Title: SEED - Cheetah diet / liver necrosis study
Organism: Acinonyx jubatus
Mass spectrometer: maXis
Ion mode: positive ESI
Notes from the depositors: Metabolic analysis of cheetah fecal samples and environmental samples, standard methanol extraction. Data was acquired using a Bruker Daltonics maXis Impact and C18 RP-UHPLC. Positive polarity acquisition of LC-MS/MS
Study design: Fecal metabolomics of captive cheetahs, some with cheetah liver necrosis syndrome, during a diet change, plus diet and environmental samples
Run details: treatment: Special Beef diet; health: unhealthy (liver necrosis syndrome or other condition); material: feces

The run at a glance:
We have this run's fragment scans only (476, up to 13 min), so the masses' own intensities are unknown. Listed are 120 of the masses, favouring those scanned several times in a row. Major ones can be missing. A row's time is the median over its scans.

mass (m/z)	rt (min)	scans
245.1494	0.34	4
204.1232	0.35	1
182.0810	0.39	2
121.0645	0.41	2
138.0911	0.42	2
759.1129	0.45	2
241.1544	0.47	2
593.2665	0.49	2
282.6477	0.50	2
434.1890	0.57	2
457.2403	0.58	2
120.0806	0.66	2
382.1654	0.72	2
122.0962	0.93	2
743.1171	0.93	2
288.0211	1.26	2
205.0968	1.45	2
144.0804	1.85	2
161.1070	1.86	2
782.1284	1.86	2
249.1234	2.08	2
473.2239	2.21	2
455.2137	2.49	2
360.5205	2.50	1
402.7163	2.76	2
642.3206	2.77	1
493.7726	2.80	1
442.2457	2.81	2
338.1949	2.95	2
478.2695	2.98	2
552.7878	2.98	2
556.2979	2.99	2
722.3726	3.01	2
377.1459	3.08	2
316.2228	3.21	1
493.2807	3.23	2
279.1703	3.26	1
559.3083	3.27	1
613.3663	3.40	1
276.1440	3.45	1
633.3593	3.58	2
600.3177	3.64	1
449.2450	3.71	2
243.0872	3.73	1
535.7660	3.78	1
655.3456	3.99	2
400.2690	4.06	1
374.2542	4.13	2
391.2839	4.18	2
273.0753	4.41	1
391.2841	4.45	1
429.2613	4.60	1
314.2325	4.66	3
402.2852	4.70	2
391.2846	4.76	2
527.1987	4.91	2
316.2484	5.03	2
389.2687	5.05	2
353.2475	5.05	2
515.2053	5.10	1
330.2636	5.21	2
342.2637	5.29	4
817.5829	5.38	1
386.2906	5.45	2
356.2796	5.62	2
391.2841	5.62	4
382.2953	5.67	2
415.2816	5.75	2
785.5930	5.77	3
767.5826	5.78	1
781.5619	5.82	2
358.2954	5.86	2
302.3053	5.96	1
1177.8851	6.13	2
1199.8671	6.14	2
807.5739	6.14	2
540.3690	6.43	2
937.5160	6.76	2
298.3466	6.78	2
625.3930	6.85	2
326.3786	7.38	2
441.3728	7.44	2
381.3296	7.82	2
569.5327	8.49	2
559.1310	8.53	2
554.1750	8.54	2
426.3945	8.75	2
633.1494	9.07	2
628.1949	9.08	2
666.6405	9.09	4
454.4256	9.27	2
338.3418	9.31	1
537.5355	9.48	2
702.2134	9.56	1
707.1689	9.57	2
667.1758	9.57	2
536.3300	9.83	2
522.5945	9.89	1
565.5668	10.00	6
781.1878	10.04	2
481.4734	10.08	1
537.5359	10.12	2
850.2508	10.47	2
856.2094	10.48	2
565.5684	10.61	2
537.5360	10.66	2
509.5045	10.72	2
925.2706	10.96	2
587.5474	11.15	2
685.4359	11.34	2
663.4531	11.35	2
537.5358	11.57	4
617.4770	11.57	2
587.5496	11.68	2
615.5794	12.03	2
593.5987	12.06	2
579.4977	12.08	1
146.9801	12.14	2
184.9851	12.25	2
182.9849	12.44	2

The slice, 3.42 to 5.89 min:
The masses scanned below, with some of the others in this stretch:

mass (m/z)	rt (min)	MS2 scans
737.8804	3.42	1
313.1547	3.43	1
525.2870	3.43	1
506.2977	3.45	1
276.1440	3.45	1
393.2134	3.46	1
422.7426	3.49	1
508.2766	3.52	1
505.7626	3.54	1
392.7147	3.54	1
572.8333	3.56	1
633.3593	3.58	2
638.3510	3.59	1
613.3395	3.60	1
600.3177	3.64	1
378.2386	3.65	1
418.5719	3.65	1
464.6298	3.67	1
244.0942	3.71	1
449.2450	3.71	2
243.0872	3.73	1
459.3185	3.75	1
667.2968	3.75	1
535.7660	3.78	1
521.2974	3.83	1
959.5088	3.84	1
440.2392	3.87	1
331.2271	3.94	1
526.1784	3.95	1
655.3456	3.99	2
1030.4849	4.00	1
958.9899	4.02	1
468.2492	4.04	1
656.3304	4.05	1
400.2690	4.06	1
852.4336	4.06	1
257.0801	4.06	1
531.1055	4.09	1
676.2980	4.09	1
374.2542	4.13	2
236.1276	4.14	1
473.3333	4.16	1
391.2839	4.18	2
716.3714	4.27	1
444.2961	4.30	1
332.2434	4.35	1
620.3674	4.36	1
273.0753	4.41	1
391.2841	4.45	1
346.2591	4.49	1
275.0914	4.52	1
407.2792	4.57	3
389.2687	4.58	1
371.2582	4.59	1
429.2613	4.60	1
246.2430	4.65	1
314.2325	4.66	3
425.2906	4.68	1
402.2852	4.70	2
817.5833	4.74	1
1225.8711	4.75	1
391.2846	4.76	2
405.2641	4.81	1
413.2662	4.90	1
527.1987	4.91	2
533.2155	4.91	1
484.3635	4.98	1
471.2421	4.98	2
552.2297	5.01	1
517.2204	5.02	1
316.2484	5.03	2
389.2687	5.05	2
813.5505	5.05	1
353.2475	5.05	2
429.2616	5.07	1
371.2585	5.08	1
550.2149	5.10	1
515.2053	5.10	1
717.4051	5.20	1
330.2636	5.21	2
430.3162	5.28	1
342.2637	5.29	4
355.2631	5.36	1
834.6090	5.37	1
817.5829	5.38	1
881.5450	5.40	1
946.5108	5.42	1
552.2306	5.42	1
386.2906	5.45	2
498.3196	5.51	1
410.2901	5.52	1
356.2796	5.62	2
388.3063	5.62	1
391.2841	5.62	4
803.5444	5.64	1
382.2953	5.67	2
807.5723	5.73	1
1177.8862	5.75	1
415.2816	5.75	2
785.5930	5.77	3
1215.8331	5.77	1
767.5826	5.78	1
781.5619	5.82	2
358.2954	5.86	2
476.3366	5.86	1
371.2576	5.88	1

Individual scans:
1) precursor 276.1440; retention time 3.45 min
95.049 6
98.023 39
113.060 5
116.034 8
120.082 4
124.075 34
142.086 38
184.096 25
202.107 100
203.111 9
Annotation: C12H22NO6+; most likely C12H21NO6 as [M+H]+. No structure assigned.
Ranked candidates for C12H21NO6 [M+H]+:
20% CCC(=O)OCC(C)(C)C(O)C(=O)NCCC(=O)O (in silico)
5% CCC(=O)OC(=O)CCNC(=O)C(O)C(C)(C)CO
75% other
Fragment ions:
m/z 95.049 C6H7O+
m/z 98.023 C4H4NO2+
m/z 113.060 C6H9O2+
m/z 116.034 C4H6NO3+
m/z 124.075 C7H10NO+
m/z 142.086 C7H12NO2+
m/z 184.096 C9H14NO3+ (C3H8O3 lost)
m/z 202.107 C9H16NO4+ (C3H6O2 lost)

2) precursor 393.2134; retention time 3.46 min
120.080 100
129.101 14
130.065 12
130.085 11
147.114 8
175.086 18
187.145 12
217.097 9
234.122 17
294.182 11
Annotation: C19H29N4O5+; most likely C19H28N4O5 as [M+H]+. No structure assigned.
Fragment ions:
m/z 120.080 C8H10N+
m/z 129.101 C6H13N2O+
m/z 130.065 C9H8N+
m/z 130.085 C6H12NO2+
m/z 175.086 C10H11N2O+
m/z 187.145 C9H19N2O2+
m/z 217.097 C12H13N2O2+
m/z 234.122 C12H16N3O2+

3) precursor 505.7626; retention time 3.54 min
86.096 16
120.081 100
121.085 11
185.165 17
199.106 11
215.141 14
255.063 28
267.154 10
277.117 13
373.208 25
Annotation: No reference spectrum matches. No confident formula. Low-mass fragments fit 120.081 C8H10N+, 86.096 C5H12N+.

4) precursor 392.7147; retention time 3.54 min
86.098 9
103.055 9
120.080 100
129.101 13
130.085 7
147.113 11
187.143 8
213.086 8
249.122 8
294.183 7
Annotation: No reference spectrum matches. No confident formula. Low-mass fragments fit 120.080 C8H10N+, 103.055 C8H7+.

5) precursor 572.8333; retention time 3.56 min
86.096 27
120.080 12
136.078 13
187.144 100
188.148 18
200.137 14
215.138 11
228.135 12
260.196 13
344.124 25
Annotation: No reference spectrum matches. No confident formula. Low-mass fragments fit 120.080 C8H10N+, 86.096 C5H12N+.

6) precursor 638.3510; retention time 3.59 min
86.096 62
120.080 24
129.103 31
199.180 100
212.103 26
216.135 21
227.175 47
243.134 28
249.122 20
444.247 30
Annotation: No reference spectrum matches. No confident formula. Low-mass fragments fit 129.103 C6H13N2O+, 120.080 C8H10N+, 86.096 C5H12N+.

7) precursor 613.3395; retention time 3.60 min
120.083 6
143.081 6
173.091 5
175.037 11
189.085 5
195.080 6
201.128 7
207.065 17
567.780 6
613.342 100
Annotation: Tentatively HO-PEG13-OH, OCCOCCOCCOCCOCCOCCOCCOCCOCCOCCOCCOCCOCCO (C26H54O14, [M+Na]+). This ion alone may not settle the call.
Fragment ions:
m/z 195.080 C14H11O+
m/z 201.128 C14H17O+
m/z 207.065 C11H11O4+
m/z 613.342 precursor

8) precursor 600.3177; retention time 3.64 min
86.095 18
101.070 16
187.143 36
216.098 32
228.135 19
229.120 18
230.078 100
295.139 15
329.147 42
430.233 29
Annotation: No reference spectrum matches. No confident formula. Low-mass fragments fit 101.070 C4H9N2O+, 86.095 C5H12N+.

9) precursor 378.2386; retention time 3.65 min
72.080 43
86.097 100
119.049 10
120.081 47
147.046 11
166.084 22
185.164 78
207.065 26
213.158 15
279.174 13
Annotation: C20H32N3O4+; most likely C20H31N3O4 as [M+H]+. No structure assigned.
Ranked candidates for C20H31N3O4 [M+H]+:
19% Val-Leu-Phe, CC(C)CC(NC(=O)C(N)C(C)C)C(=O)NC(Cc1ccccc1)C(=O)O
8% Val-Ile-Phe, CCC(C)C(NC(=O)C(N)C(C)C)C(=O)NC(Cc1ccccc1)C(=O)O
73% other
Fragment ions:
m/z 72.080 C4H10N+
m/z 86.097 C5H12N+
m/z 119.049 C8H7O+
m/z 120.081 C8H10N+
m/z 185.164 C10H21N2O+
m/z 207.065 C11H11O4+

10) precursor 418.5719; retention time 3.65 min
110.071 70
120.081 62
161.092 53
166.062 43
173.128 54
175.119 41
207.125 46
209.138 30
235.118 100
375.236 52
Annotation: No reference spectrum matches. No confident formula. Low-mass fragments fit 120.081 C8H10N+, 110.071 C5H8N3+.

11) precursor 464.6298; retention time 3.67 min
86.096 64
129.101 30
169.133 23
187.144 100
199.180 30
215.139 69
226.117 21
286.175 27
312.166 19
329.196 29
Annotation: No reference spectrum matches. No confident formula. Low-mass fragments fit 169.133 C9H17N2O+, 86.096 C5H12N+.

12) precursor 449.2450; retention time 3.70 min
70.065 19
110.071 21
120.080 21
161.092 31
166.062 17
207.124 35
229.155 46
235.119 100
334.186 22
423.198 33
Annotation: Reads as magnesium adduct ion (MgC17H37N4O8+).

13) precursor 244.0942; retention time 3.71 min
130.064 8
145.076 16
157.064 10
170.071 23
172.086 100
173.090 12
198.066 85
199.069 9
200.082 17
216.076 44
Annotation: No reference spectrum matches. No confident formula. Low-mass fragments fit 130.064 C9H8N+.

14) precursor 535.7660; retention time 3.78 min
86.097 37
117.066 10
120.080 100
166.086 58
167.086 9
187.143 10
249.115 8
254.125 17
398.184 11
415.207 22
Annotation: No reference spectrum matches. No confident formula. Low-mass fragments fit 120.080 C8H10N+, 86.097 C5H12N+.

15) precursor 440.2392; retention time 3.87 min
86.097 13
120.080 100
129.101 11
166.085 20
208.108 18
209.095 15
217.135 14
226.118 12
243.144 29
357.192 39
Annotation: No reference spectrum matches. No confident formula. Low-mass fragments fit 120.080 C8H10N+, 86.097 C5H12N+.

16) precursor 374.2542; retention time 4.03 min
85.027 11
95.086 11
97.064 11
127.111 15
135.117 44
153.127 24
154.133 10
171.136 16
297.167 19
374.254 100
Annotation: C19H36NO6+; most likely C19H35NO6 as [M+H]+. No structure assigned.
Ranked candidates for C19H35NO6 [M+H]+:
12% CCCCCC(O)C1CCC(CC(=O)OC(CC(=O)[O-])C[N+](C)(C)C)O1 (in silico)
88% other
Fragment ions:
m/z 85.027 C4H5O2+
m/z 95.086 C7H11+
m/z 97.064 C6H9O+
m/z 127.111 C8H15O+
m/z 135.117 C10H15+
m/z 153.127 C10H17O+
m/z 374.254 precursor

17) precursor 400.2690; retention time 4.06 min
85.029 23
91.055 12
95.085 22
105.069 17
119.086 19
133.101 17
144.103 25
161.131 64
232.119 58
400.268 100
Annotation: Tentatively the lipid CAR 14:2;O2 (C21H37NO6, [M+H]+).
Fragment ions:
m/z 85.029 C4H5O2+
m/z 91.055 C7H7+
m/z 95.085 C7H11+
m/z 105.069 C8H9+
m/z 119.086 C9H11+
m/z 133.101 C10H13+
m/z 161.131 C12H17+
m/z 232.119 C10H18NO5+
m/z 400.268 precursor

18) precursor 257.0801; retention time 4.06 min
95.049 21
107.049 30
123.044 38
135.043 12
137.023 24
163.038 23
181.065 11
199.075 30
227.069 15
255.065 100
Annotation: Likely Dihydrodaidzein, O=C1c2ccc(O)cc2OCC1c1ccc(O)cc1 (C15H12O4, [M+H]+). Likely class: Isoflavonoids.
Ranked candidates for C15H12O4 [M+H]+:
78% Dihydrodaidzein, O=C1c2ccc(O)cc2OCC1c1ccc(O)cc1
4% isoliquiritigenin, O=C(C=Cc1ccc(O)cc1)c1ccc(O)cc1O
3% 5-hydroxy-3-(4-hydroxyphenyl)-2,3-dihydrochromen-4-one, O=C1c2c(O)cccc2OCC1c1ccc(O)cc1
15% other
Fragment ions:
m/z 95.049 C6H7O+ (piece *c1ccc(O)cc1)
m/z 107.049 C7H7O+
m/z 123.044 C7H7O2+
m/z 135.043 C8H7O2+
m/z 137.023 C7H5O3+
m/z 163.038 C9H7O3+ (piece *C1COc2cc(O)ccc2C1=O)
m/z 181.065 C13H9O+ (C2H4O3 lost)
m/z 199.075 C13H11O2+ (C2H2O2 lost)
m/z 227.069 C14H11O3+ (CH2O lost)

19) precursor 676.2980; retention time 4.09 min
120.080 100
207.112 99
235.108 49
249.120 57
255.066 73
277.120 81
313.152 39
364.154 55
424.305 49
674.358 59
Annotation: C35H42N5O9+; most likely C35H41N5O9 as [M+H]+. No structure assigned.
Ranked candidates for C35H41N5O9 [M+H]+:
13% NC(Cc1ccccc1)C(=O)NC(CCC(=O)O)C(=O)NC(CO)C(=O)NC(Cc1ccccc1)C(=O)NC(Cc1ccccc1)C(=O)O (in silico)
5% NC(CCC(=O)O)C(=O)NC(Cc1ccccc1)C(=O)NC(CO)C(=O)NC(Cc1ccccc1)C(=O)NC(Cc1ccccc1)C(=O)O (in silico)
82% other
Fragment ions:
m/z 120.080 C8H10N+
m/z 207.112 C11H15N2O2+
m/z 235.108 C12H15N2O3+
m/z 249.120 C8H17N4O5+
m/z 277.120 C17H15N3O+•

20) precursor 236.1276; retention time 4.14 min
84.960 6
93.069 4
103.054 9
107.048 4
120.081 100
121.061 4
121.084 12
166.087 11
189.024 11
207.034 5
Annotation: Best ion formula, uncertain: C13H18NO3+. This spectrum alone may not be enough to confirm it.
Ranked candidates for C13H17NO3 [M+H]+:
36% Phe-C4:0, CCCC(=O)NC(Cc1ccccc1)C(=O)O
4% 2-(2-methylpropanoylamino)-3-phenylpropanoic acid, CC(C)C(=O)NC(Cc1ccccc1)C(=O)O
60% other
Fragment ions:
m/z 93.069 C7H9+
m/z 103.054 C8H7+
m/z 107.048 C7H7O+
m/z 120.081 C8H10N+

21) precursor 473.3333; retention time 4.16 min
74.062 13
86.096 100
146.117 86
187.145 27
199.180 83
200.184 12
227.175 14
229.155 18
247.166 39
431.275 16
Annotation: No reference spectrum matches. No confident formula. Low-mass fragments fit 146.117 C7H16NO2+, 86.096 C5H12N+.

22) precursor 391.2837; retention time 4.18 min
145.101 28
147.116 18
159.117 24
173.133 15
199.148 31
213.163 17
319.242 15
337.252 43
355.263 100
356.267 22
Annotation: C24H39O4+; most likely C24H38O4 as [M+H]+. No structure assigned.
Ranked candidates for C24H38O4 [M+H]+:
15% 3alpha,12beta-Dihydroxy-5beta-chol-9(11)-en-24-oic Acid, CC(CCC(=O)O)C1CCC2C3CCC4CC(O)CCC4(C)C3=CC(O)C12C
8% 3beta-Hydroxy-11-oxo-5beta-cholan-24-oic Acid, CC(CCC(=O)O)C1CCC2C3CCC4CC(O)CCC4(C)C3C(=O)CC12C
6% 3alpha,7beta-Dihydroxy-5beta-chol-22-en-24-oic Acid, CC(C=CC(=O)O)C1CCC2C3C(O)CC4CC(O)CCC4(C)C3CCC12C
5% 7beta-Hydroxy-12-oxo-5beta-cholan-24-oic Acid, CC(CCC(=O)O)C1CCC2C3C(O)CC4CCCCC4(C)C3CC(=O)C12C
4% 3beta,6beta-Dihydroxychol-4-en-24-oic Acid, CC(CCC(=O)O)C1CCC2C3CC(O)C4=CC(O)CCC4(C)C3CCC12C
62% other
Fragment ions:
m/z 145.101 C11H13+
m/z 147.116 C11H15+
m/z 159.117 C12H15+
m/z 173.133 C13H17+
m/z 199.148 C15H19+
m/z 213.163 C16H21+
m/z 319.242 C24H31+
m/z 337.252 C24H33O+ (3 H2O lost)
m/z 355.263 C24H35O2+ (2 H2O lost)

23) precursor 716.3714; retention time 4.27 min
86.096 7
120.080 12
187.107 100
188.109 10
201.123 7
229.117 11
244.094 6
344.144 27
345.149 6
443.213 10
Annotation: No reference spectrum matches. No confident formula. Low-mass fragments fit 120.080 C8H10N+, 86.096 C5H12N+.

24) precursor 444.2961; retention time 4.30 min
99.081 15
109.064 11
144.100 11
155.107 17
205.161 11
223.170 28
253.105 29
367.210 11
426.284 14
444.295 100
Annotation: Best ion formula, uncertain: C23H42NO7+.
Fragment ions:
m/z 99.081 C6H11O+
m/z 109.064 C7H9O+
m/z 155.107 C9H15O2+
m/z 367.210 C20H31O6+
m/z 426.284 C23H40NO6+ (H2O lost)
m/z 444.295 precursor

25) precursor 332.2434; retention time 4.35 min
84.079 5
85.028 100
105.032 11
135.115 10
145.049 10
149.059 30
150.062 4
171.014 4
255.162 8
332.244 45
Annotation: Composition C17H34NO5+; not identified further. This ion alone may not settle the call.
Fragment ions:
m/z 85.028 C4H5O2+
m/z 145.049 C6H9O4+
m/z 149.059 C9H9O2+
m/z 332.244 precursor

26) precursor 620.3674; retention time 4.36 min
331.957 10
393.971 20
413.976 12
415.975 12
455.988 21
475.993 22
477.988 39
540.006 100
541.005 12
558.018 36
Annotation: Best ion formula, uncertain: C31H50N5O8+. This scan alone may not settle the call. Much of the strong signal is not assigned to this ion.

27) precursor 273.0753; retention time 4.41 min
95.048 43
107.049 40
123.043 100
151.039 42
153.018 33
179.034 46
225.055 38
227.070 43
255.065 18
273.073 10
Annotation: Tentatively BIDD:ER0071, O=C1c2c(O)cc(O)cc2OCC1c1ccc(O)cc1 (C15H12O5, [M+H]+).
Ranked candidates for C15H12O5 [M+H]+:
51% BIDD:ER0071, O=C1c2c(O)cc(O)cc2OCC1c1ccc(O)cc1
18% 6-Hydroxydihydrodaidzein, O=C1c2cc(O)c(O)cc2OCC1c1ccc(O)cc1
5% 8-Hydroxydihydrodaidzein, O=C1c2ccc(O)c(O)c2OCC1c1ccc(O)cc1
4% 7,8-dihydroxy-3-(4-hydroxyphenyl)-3,4-dihydrochromen-2-one, O=C1Oc2c(ccc(O)c2O)CC1c1ccc(O)cc1
22% other
Fragment ions:
m/z 95.048 C6H7O+
m/z 107.049 C7H7O+
m/z 123.043 C7H7O2+
m/z 151.039 C8H7O3+
m/z 153.018 C7H5O4+
m/z 179.034 C9H7O4+ (C6H6O lost)
m/z 225.055 C14H9O3+ (CH4O2 lost)
m/z 227.070 C14H11O3+ (CH2O2 lost)
m/z 255.065 C15H11O4+ (H2O lost)
m/z 273.073 precursor

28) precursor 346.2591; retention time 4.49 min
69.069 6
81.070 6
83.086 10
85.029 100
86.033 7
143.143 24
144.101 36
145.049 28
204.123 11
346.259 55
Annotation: [M+H]+ of CAR 11:0;O, C18H35NO5 (rule-based lipid annotation).
Fragment ions:
m/z 69.069 C5H9+
m/z 81.070 C6H9+
m/z 83.086 C6H11+
m/z 85.029 C4H5O2+
m/z 143.143 C9H19O+
m/z 144.101 C7H14NO2+
m/z 145.049 C6H9O4+
m/z 204.123 C9H18NO4+
m/z 346.259 precursor

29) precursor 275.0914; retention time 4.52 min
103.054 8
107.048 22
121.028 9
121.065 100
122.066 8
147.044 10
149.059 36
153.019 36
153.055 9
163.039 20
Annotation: Tentatively 6'-Hydroxy-O-desmethylangolensin, CC(C(=O)c1c(O)cc(O)cc1O)c1ccc(O)cc1 (C15H14O5, [M+H]+). Likely class: Stilbenes.
Ranked candidates for C15H14O5 [M+H]+:
65% 6'-Hydroxy-O-desmethylangolensin, CC(C(=O)c1c(O)cc(O)cc1O)c1ccc(O)cc1
6% 5'-Hydroxy-O-desmethylangolensin, CC(C(=O)c1cc(O)c(O)cc1O)c1ccc(O)cc1
29% other
Fragment ions:
m/z 103.054 C8H7+
m/z 107.048 C7H7O+
m/z 121.028 C7H5O2+
m/z 121.065 C8H9O+
m/z 147.044 C9H7O2+
m/z 149.059 C9H9O2+
m/z 153.019 C7H5O4+
m/z 163.039 C9H7O3+

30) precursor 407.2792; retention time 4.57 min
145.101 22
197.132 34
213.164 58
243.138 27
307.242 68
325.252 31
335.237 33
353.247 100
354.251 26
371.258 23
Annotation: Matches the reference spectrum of 3-alpha-7-beta-12-keto. Formula C24H38O5, ion [M+H]+, structure CC(CCC(=O)O)C1CCC2C3C(O)CC4CC(O)CCC4(C)C3CC(=O)C12C.
Fragment ions:
m/z 145.101 C11H13+
m/z 197.132 C15H17+
m/z 213.164 C16H21+
m/z 307.242 C23H31+
m/z 325.252 C23H33O+
m/z 335.237 C24H31O+
m/z 353.247 C24H33O2+ (3 H2O lost)
m/z 371.258 C24H35O3+ (2 H2O lost)

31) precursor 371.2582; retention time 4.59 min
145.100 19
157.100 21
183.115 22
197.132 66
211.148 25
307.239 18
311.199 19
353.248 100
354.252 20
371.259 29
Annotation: Appears at about the same time as scan 30, and together they fit one molecule, C24H38O5, as [M+H]+ there and [M+H-2H2O]+ here. That would make the ion C24H35O3+.
Fragment ions:
m/z 145.100 C11H13+
m/z 197.132 C15H17+
m/z 211.148 C16H19+
m/z 311.199 C21H27O2+ (C3H8O lost)
m/z 353.248 C24H33O2+ (H2O lost)
m/z 371.259 precursor

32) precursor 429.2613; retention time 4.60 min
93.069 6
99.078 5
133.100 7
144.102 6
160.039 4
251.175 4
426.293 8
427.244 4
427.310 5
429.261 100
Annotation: Elutes with scan 30, and the two masses fit one molecule, C24H38O5, as [M+H]+ there and [M+Na]+ here. So this ion is probably C24H38NaO5+.

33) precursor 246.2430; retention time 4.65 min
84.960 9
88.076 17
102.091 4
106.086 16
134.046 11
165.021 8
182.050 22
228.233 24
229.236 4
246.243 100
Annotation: Composition C14H32NO2+; not identified further.
Ranked candidates:
43% 2-[decyl(2-hydroxyethyl)amino]ethanol, CCCCCCCCCCN(CCO)CCO as [M+H]+
12% Myristic acid, CCCCCCCCCCCCCC(=O)O as [M+NH4]+
45% other
Fragment ions:
m/z 88.076 C4H10NO+
m/z 102.091 C5H12NO+
m/z 106.086 C4H12NO2+
m/z 228.233 C14H30NO+ (H2O lost)
m/z 246.243 precursor

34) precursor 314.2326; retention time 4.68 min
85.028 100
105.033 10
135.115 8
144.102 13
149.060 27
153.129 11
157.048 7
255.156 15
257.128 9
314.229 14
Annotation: acylcarnitine; CAR 10:1; C17H31NO4; [M+H]+.
Fragment ions:
m/z 85.028 C4H5O2+
m/z 105.033 C7H5O+
m/z 144.102 C7H14NO2+
m/z 149.060 C9H9O2+
m/z 157.048 C7H9O4+
m/z 314.229 precursor

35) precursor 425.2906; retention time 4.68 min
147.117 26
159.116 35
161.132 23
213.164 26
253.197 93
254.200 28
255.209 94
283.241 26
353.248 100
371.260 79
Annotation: C24H41O6+; most likely C24H40O6 as [M+H]+. No structure assigned.

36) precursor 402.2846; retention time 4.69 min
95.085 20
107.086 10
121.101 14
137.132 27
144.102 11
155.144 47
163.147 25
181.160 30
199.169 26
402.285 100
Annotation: C21H40NO6+; most likely C21H39NO6 as [M+H]+. No structure assigned.
Fragment ions:
m/z 95.085 C7H11+
m/z 107.086 C8H11+
m/z 121.101 C9H13+
m/z 137.132 C10H17+
m/z 144.102 C7H14NO2+
m/z 155.144 C10H19O+
m/z 163.147 C12H19+
m/z 199.169 C12H23O2+
m/z 402.285 precursor

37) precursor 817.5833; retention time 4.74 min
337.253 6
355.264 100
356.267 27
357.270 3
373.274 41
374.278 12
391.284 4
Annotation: Composition C48H81O10+; not identified further.
Fragment ions:
m/z 337.253 C24H33O+
m/z 355.264 C24H35O2+
m/z 373.274 C24H37O3+

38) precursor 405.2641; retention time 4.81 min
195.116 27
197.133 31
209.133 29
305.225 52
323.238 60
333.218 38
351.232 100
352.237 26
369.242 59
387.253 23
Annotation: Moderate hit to 3a-7,12-diketo-cholanic-acid, CC(CCC(=O)O)C1CCC2C3C(=O)CC4CC(O)CCC4(C)C3CC(=O)C12C; C24H36O5 as [M+H]+. The formula is firmer than the structure.
Fragment ions:
m/z 195.116 C15H15+
m/z 197.133 C15H17+
m/z 305.225 C23H29+
m/z 323.238 C23H31O+
m/z 351.232 C24H31O2+ (3 H2O lost)
m/z 369.242 C24H33O3+ (2 H2O lost)
m/z 387.253 C24H35O4+ (H2O lost)

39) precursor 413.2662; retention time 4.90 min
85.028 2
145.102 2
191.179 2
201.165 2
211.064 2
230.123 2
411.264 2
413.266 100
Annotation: Best ion formula, uncertain: C24H38NaO4+. This scan alone may not settle the call.

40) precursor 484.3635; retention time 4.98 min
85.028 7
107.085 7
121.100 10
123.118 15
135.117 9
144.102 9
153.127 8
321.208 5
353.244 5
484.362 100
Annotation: Fragments are those of a acylcarnitine. Mass fits CAR 20:2;O2, C27H49NO6, as [M+H]+.
Fragment ions:
m/z 85.028 C4H5O2+
m/z 107.085 C8H11+
m/z 123.118 C9H15+
m/z 135.117 C10H15+
m/z 144.102 C7H14NO2+
m/z 153.127 C10H17O+
m/z 484.362 precursor

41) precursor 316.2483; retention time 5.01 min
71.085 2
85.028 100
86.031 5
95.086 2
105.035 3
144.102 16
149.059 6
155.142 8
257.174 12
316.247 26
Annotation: CAR 10:0, C17H33NO4, [M+H]+ (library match).
Fragment ions:
m/z 71.085 C5H11+
m/z 85.028 C4H5O2+
m/z 144.102 C7H14NO2+
m/z 155.142 C10H19O+
m/z 257.174 C14H25O4+ (C3H9N lost)
m/z 316.247 precursor

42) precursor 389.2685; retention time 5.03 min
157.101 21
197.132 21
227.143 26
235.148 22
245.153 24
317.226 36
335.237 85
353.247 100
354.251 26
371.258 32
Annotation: Composition C24H37O4+; not identified further.
Fragment ions:
m/z 157.101 C12H13+
m/z 197.132 C15H17+
m/z 227.143 C16H19O+
m/z 245.153 C16H21O2+
m/z 317.226 C24H29+
m/z 335.237 C24H31O+ (3 H2O lost)
m/z 353.247 C24H33O2+ (2 H2O lost)
m/z 371.258 C24H35O3+ (H2O lost)

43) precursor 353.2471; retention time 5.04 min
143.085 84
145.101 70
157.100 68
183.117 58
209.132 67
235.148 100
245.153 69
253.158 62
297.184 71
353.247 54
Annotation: Composition C24H33O2+; not identified further. Likely class: Steroids and steroid derivatives.
Fragment ions:
m/z 143.085 C11H11+
m/z 145.101 C11H13+
m/z 157.100 C12H13+
m/z 183.117 C14H15+
m/z 209.132 C16H17+
m/z 235.148 C18H19+
m/z 245.153 C16H21O2+
m/z 253.158 C18H21O+
m/z 297.184 C20H25O2+ (C4H8 lost)
m/z 353.247 precursor

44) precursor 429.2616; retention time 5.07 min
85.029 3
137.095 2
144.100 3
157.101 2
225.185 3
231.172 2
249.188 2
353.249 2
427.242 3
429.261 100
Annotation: Best ion formula, uncertain: C24H38NaO5+. This scan alone may not settle the call.
Fragment ions:
m/z 85.029 C4H5O2+
m/z 137.095 C9H13O+
m/z 157.101 C12H13+
m/z 225.185 C14H25O2+
m/z 231.172 C14H24NaO+
m/z 429.261 precursor

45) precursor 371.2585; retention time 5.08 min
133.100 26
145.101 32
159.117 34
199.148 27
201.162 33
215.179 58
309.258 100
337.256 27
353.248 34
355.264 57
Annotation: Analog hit: 12-Ketolithocholic acid | CC(CCC(=O)O)C1CCC2C3CCC4CC(O)CCC4(C)C3CC(=O)C12C | [M+H-2H2O]+ | delta +15.9949 | +O. Ion formula C24H35O3+. Probably an extra oxygen (hydroxylated or oxidized form); the site is not known. Treat the relationship as a lead only.
Fragment ions:
m/z 145.101 C11H13+
m/z 159.117 C12H15+
m/z 199.148 C15H19+
m/z 215.179 C16H23+
m/z 309.258 C23H33+ (CH2O3 lost)
m/z 353.248 C24H33O2+ (H2O lost)

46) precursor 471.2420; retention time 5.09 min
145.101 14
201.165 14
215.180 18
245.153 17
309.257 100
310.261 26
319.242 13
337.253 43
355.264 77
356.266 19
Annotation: C24H39O7S+; most likely C24H38O7S as [M+H]+. No structure assigned.
Ranked candidates for C24H38O7S [M+H]+:
13% CC(CCC(=O)O)C1CCC2C3CCC4CC(OS(=O)(=O)O)CCC4(C)C3CC(=O)C12C (in silico)
87% other
Fragment ions:
m/z 145.101 C11H13+
m/z 245.153 C16H21O2+
m/z 309.257 C23H33+
m/z 355.264 C21H39O2S+

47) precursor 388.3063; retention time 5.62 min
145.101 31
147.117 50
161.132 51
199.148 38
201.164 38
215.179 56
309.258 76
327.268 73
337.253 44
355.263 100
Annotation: Composition C21H42NO5+; not identified further. This ion alone may not settle the call.
Fragment ions:
m/z 145.101 C11H13+
m/z 147.117 C11H15+
m/z 161.132 C12H17+
m/z 199.148 C15H19+
m/z 201.164 C15H21+

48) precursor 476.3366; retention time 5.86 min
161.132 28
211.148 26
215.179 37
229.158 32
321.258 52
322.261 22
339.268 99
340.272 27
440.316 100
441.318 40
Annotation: Composition C28H46NO5+; not identified further. Likely class: Steroids and steroid derivatives.
Fragment ions:
m/z 161.132 C12H17+
m/z 211.148 C16H19+
m/z 215.179 C16H23+
m/z 229.158 C16H21O+
m/z 339.268 C24H35O+
m/z 440.316 C28H42NO3+ (2 H2O lost)

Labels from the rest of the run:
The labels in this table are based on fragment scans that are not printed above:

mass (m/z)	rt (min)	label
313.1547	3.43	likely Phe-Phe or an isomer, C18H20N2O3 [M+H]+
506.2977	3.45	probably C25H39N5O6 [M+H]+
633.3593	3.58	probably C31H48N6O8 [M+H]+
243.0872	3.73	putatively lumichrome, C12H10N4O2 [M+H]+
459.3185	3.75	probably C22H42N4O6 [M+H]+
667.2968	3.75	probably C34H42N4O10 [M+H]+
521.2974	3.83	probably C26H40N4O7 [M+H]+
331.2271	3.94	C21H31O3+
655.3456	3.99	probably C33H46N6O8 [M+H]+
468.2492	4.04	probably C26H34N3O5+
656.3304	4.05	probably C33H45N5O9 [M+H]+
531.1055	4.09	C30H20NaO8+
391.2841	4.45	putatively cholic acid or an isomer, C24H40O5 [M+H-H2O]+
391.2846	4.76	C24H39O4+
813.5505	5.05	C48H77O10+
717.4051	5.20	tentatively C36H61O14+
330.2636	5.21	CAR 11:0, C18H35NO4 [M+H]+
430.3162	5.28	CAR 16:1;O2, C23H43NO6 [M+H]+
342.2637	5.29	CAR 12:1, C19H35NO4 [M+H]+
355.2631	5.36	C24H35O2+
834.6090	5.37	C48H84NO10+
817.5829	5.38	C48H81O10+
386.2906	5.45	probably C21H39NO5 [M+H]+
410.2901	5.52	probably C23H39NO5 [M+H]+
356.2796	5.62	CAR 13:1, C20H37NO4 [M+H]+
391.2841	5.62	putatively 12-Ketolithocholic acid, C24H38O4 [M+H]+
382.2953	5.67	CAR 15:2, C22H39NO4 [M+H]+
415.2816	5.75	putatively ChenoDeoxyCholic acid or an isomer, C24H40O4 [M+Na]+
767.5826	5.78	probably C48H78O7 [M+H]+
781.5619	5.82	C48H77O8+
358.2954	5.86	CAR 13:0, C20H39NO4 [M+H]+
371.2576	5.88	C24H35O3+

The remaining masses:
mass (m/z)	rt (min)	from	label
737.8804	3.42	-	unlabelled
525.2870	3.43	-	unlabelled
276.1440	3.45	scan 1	probably C12H21NO6 [M+H]+
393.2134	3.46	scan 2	probably C19H28N4O5 [M+H]+
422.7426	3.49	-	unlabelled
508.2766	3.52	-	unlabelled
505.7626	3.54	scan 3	unlabelled
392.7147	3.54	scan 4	unlabelled
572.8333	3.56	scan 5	unlabelled
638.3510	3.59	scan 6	unlabelled
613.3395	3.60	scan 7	tentatively HO-PEG13-OH, C26H54O14 [M+Na]+, usually a lab contaminant
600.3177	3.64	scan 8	unlabelled
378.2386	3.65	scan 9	probably C20H31N3O4 [M+H]+
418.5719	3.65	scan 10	unlabelled
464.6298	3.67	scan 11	unlabelled
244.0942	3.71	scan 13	unlabelled
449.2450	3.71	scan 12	probably a magnesium adduct ion
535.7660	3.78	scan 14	unlabelled
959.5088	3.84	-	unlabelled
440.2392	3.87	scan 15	unlabelled
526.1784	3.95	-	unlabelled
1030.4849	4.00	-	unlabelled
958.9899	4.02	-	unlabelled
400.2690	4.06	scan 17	tentatively CAR 14:2;O2, C21H37NO6 [M+H]+
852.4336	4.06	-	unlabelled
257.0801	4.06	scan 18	likely Dihydrodaidzein, C15H12O4 [M+H]+
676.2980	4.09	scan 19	probably C35H41N5O9 [M+H]+
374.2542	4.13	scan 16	probably C19H35NO6 [M+H]+
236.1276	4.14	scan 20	tentatively C13H18NO3+
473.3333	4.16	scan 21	unlabelled
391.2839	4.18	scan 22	probably C24H38O4 [M+H]+
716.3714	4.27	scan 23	unlabelled
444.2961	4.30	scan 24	tentatively C23H42NO7+
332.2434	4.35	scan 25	probably C17H34NO5+
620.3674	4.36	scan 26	tentatively C31H50N5O8+ (the spectrum may be mixed)
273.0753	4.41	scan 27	tentatively BIDD:ER0071, C15H12O5 [M+H]+
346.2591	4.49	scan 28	CAR 11:0;O, C18H35NO5 [M+H]+
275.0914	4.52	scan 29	tentatively 6'-Hydroxy-O-desmethylangolensin, C15H14O5 [M+H]+
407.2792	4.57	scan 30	putatively 3-alpha-7-beta-12-keto, C24H38O5 [M+H]+
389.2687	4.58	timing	probably [M+H-H2O]+ of the molecule that gives 407.2792 (putatively 3-alpha-7-beta-12-keto)
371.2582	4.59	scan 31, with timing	probably [M+H-2H2O]+ of the molecule that gives 407.2792 (putatively 3-alpha-7-beta-12-keto)
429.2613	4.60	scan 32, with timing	probably [M+Na]+ of the molecule that gives 407.2792 (putatively 3-alpha-7-beta-12-keto)
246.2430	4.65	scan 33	C14H32NO2+
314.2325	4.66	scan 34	CAR 10:1, C17H31NO4 [M+H]+
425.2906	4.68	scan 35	probably C24H40O6 [M+H]+
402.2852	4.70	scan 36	probably C21H39NO6 [M+H]+
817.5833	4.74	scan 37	C48H81O10+
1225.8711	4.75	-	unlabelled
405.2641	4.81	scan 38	tentatively 3a-7,12-diketo-cholanic-acid or an isomer, C24H36O5 [M+H]+
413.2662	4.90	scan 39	tentatively C24H38NaO4+
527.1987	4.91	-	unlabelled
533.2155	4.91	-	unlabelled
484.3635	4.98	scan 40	CAR 20:2;O2, C27H49NO6 [M+H]+
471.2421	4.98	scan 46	probably C24H38O7S [M+H]+
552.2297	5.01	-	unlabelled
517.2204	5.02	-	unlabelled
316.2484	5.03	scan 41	putatively CAR 10:0, C17H33NO4 [M+H]+
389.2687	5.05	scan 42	C24H37O4+
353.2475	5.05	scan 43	C24H33O2+
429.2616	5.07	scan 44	tentatively C24H38NaO5+
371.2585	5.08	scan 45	C24H35O3+
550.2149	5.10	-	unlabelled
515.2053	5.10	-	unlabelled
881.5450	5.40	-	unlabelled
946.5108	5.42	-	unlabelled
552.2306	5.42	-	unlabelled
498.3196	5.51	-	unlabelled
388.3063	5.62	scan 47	probably C21H42NO5+
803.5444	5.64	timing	probably [2M+Na]+ of the molecule that gives 391.2841 (putatively 12-Ketolithocholic acid)
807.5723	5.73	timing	probably [2M+Na]+ of the molecule that gives 415.2816 (putatively ChenoDeoxyCholic acid or an isomer)
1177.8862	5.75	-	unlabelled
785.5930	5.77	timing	probably [2M+H]+ of the molecule that gives 415.2816 (putatively ChenoDeoxyCholic acid or an isomer)
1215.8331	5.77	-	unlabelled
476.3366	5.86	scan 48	C28H46NO5+

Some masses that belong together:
- At 4.57 min, 4 masses probably come from one molecule, putatively 3-alpha-7-beta-12-keto (C24H38O5): 407.2792 [M+H]+, 429.2613 [M+Na]+, 389.2687 [M+H-H2O]+ and 371.2582 [M+H-2H2O]+.
- At 5.62 min, 2 masses probably come from one molecule, putatively 12-Ketolithocholic acid (C24H38O4): 391.2841 [M+H]+ and 803.5444 [2M+Na]+.
- At 5.75 min, 3 masses probably come from one molecule, putatively ChenoDeoxyCholic acid or an isomer (C24H40O4): 415.2816 [M+Na]+, 785.5930 [2M+H]+ and 807.5723 [2M+Na]+.